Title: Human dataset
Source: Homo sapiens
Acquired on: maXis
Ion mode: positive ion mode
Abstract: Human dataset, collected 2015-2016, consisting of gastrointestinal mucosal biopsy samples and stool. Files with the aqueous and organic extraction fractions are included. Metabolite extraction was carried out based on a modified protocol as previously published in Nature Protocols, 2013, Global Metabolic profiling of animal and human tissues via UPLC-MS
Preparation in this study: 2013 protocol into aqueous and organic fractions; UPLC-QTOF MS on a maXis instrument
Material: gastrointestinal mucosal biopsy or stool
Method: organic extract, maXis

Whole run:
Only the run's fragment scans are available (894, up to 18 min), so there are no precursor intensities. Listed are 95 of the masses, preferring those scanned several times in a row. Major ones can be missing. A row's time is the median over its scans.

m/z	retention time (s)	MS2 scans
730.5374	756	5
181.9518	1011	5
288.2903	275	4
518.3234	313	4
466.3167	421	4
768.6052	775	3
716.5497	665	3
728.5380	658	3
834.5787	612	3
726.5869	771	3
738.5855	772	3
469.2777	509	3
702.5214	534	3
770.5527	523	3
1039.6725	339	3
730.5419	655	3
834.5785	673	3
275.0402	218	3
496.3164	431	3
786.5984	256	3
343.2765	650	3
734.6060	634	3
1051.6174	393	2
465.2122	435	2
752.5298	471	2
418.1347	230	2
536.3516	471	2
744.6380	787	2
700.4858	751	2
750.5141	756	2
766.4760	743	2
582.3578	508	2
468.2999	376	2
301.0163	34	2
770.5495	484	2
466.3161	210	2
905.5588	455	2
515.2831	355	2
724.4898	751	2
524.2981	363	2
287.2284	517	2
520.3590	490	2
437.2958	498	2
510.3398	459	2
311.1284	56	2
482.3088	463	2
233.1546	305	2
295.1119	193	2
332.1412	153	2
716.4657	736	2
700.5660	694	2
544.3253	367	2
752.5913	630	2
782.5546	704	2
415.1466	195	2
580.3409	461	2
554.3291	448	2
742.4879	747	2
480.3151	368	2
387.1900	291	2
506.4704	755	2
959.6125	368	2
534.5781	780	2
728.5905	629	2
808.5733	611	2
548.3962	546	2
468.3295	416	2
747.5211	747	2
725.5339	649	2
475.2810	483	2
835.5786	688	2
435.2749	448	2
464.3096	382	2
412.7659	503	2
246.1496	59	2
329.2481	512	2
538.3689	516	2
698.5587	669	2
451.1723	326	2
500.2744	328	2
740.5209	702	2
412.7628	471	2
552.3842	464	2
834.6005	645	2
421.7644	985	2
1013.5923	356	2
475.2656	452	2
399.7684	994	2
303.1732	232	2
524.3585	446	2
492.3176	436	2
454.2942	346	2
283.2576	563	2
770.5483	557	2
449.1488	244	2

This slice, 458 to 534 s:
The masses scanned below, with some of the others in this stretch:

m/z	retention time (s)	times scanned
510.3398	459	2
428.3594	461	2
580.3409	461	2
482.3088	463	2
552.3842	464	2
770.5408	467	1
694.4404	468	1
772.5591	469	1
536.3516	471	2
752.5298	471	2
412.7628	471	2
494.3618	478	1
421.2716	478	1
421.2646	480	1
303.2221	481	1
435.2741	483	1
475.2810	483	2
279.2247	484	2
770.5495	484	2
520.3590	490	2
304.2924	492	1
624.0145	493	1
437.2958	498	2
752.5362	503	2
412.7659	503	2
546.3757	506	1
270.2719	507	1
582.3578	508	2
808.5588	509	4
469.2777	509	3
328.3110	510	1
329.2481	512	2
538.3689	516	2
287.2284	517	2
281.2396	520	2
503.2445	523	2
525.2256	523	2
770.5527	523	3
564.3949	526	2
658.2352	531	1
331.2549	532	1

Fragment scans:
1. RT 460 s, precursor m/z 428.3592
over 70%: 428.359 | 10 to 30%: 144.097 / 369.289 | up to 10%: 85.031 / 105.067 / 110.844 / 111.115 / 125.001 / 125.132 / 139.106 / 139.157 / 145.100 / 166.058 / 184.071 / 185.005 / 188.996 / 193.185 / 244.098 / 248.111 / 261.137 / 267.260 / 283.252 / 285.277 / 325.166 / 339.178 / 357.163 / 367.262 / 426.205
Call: Mass differences fit C3H9N to 369.289. Low-mass fragments fit 125.132 C9H17+.

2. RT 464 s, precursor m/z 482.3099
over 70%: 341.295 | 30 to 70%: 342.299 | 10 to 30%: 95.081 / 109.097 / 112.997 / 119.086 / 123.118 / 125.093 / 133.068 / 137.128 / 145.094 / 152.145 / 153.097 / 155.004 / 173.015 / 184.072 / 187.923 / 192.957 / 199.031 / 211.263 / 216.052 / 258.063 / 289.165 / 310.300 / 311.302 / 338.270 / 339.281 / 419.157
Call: Low-mass fragments fit 152.145 C10H18N+, 123.118 C9H15+.

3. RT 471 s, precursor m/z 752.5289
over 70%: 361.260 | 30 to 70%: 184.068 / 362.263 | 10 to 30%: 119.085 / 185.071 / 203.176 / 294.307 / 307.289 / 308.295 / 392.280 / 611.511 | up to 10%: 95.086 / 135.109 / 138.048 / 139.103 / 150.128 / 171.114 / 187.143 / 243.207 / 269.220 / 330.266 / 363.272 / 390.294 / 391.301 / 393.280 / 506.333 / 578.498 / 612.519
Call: Mass differences fit C2H8NO4P to 611.511.

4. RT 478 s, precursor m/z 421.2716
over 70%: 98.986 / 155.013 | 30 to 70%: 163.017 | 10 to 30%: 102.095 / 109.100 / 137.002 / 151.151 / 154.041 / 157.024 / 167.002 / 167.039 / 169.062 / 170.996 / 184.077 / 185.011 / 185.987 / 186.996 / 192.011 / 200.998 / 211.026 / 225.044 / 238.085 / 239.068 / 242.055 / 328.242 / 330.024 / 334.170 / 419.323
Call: Ion formula probably C21H42O6P+.

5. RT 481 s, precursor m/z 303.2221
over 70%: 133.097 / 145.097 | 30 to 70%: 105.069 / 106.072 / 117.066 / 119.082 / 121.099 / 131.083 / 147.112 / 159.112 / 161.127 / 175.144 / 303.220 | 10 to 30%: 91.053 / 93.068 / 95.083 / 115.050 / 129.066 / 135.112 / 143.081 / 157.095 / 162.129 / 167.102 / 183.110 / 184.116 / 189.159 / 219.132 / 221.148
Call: Low-mass fragments fit 135.112 C5H15N2O2+.

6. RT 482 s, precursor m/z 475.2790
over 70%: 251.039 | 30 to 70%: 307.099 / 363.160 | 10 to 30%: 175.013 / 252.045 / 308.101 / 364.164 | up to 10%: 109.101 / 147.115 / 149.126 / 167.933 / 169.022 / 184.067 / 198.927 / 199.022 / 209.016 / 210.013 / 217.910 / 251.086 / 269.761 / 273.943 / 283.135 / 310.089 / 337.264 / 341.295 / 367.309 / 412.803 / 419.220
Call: Ion formula probably C22H45NaO7P+. This scan alone may not settle the call. Some main peaks are unassigned, so the spectrum may be mixed.

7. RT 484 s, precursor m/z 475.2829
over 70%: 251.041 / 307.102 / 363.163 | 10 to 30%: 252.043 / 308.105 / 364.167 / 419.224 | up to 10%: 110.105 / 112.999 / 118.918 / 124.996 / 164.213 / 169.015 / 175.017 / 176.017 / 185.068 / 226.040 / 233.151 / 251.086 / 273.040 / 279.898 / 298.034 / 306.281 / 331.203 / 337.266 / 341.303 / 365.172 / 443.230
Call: Ion formula probably C24H44O7P+. This ion alone may not settle the call. Some main peaks are unassigned, so the spectrum may be mixed.

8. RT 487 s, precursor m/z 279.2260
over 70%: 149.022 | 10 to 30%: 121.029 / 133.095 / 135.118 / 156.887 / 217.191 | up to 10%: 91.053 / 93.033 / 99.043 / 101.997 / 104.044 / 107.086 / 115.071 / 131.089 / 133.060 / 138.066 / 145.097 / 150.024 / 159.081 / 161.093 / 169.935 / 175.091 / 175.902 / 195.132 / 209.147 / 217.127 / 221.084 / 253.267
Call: No annotation.

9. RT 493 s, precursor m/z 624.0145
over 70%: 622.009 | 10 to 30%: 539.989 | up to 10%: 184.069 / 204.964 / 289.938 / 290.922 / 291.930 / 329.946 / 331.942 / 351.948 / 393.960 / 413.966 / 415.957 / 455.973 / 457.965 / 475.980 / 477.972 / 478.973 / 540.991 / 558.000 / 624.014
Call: Reads as inorganic or metal-containing ion. (p = 0.80)

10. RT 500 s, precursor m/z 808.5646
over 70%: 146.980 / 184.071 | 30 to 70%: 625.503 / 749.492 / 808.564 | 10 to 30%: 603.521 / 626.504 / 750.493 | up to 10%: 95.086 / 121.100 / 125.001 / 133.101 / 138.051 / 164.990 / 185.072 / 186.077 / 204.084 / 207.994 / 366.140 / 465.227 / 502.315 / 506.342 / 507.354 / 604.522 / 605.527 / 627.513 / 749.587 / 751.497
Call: Ion formula probably C42H83NO11P+. This scan alone may not settle the call. (p = 0.62).
Peaks: 808.564 precursor; 627.513 C37H72O5P+; 603.521 C35H71O7+; 465.227 C21H38O9P+
Possible structures for C42H82NO11P [M+H]+ (probability): CCCCCCCCCCCCCCCC(=O)OCC(COP(=O)([O-])OCC[N+](C)(C)C)OC(=O)CCCCCCCC1OOC(CCCCCCCC)O1, p=0.35; none of these, p=0.65

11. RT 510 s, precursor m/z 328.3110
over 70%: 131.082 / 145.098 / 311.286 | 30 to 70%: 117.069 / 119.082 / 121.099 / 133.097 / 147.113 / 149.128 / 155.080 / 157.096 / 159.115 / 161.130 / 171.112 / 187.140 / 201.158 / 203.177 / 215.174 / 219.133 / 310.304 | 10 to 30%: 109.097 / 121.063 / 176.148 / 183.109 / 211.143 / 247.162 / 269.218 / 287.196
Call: Mass differences fit NH3 to 311.286.

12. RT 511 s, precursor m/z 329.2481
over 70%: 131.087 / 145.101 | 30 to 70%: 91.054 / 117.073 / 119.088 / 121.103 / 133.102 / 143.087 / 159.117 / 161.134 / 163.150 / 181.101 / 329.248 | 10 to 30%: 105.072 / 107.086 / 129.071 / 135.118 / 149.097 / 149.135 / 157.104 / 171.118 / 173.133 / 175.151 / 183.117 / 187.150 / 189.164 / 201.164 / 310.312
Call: Probably FA 22:6, C22H32O2, as [M+H]+. (p = 0.83).
Peaks: 329.248 precursor; 201.164 C15H21+; 189.164 C14H21+; 187.150 C14H19+; 183.117 C14H15+; 173.133 C13H17+; 171.118 C13H15+; 163.150 C12H19+; 161.134 C12H17+; 159.117 C12H15+; 149.097 C10H13O+; 145.101 C11H13+; 143.087 C11H11+; 135.118 C10H15+; 133.102 C10H13+; 131.087 C10H11+; 129.071 C10H9+; 107.086 C8H11+; 91.054 C7H7+

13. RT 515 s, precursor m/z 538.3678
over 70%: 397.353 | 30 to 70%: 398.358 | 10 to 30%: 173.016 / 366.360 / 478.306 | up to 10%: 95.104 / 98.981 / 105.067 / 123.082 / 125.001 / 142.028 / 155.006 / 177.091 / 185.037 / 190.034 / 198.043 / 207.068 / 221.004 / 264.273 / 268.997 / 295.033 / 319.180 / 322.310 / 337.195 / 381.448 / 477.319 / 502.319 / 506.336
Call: Mass differences fit C2H8NO4P to 397.353.

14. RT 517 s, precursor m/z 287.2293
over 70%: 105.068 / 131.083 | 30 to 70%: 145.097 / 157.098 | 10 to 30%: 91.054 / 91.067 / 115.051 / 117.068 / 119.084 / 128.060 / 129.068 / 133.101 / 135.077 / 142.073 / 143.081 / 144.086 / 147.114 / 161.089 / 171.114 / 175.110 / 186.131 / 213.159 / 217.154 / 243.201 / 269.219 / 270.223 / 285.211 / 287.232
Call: Mass differences fit H2O to 269.219.

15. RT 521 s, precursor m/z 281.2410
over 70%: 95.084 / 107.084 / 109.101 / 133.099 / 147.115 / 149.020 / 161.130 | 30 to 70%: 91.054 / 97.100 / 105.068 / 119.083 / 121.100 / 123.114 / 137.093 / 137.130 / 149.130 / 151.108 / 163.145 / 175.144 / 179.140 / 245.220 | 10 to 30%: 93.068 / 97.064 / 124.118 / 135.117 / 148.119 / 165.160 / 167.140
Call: Mass differences fit 2 H2O to 245.220.

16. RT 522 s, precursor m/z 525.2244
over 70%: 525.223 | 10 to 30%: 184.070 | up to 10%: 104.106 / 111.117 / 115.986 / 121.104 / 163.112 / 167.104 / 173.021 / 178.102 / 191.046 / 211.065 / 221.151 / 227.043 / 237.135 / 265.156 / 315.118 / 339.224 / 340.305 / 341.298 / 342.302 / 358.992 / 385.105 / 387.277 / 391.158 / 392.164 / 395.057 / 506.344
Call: Low-mass fragments fit 111.117 C8H15+, 104.106 C5H14NO+. Possible markers: 104.106 (choline).

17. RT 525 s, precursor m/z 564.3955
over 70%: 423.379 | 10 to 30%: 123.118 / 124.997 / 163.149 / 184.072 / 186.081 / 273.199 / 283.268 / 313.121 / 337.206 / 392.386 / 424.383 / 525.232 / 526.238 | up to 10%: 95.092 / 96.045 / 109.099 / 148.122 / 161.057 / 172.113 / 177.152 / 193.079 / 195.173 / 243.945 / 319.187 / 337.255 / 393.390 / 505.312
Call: Mass differences fit C2H8NO4P to 423.379. Low-mass fragments fit 163.149 C12H19+, 123.118 C9H15+.

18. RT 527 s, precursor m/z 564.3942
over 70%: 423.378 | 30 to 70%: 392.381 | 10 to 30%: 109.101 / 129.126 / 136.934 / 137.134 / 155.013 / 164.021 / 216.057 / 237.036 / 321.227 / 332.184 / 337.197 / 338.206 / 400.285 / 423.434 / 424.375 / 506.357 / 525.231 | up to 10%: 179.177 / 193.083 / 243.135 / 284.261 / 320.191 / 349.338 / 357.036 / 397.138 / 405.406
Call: Mass differences fit C2H8NO4P to 423.378. Low-mass fragments fit 137.134 C10H17+.

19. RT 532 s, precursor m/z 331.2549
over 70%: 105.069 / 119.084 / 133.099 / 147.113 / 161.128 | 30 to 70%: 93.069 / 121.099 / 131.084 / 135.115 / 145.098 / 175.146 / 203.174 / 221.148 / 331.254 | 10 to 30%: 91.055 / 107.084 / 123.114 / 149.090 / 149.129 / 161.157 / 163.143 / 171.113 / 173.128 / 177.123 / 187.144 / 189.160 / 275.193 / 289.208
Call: Mass differences fit C3H6 to 289.208, C4H8 to 275.193. Low-mass fragments fit 91.055 C7H7+. Possible markers: 91.055 (benzyl or tropylium).

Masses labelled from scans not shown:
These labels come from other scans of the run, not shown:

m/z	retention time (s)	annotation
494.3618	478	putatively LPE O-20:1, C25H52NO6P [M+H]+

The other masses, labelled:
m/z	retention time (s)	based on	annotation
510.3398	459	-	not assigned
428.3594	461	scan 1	not assigned
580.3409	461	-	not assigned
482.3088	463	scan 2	not assigned
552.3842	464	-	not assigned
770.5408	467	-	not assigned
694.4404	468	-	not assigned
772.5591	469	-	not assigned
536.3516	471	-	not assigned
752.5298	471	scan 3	not assigned
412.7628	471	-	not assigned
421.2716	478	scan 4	tentatively C21H42O6P+
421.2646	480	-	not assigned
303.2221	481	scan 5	not assigned
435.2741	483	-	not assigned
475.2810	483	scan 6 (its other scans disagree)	tentatively C22H45NaO7P+ (the spectrum may be mixed)
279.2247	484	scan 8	not assigned
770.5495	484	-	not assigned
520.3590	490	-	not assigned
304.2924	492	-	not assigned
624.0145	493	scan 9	probably an inorganic or metal-containing ion
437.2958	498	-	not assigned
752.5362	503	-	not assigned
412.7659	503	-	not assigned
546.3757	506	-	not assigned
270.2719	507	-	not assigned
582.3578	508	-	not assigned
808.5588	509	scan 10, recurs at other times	tentatively C42H83NO11P+ (perhaps background, or a peak's tail)
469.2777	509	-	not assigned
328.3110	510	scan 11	not assigned
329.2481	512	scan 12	likely FA 22:6, C22H32O2 [M+H]+
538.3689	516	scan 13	not assigned
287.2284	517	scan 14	not assigned
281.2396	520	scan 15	not assigned
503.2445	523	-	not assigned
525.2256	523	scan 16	not assigned
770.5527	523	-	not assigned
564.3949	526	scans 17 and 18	not assigned
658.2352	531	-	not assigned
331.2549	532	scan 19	not assigned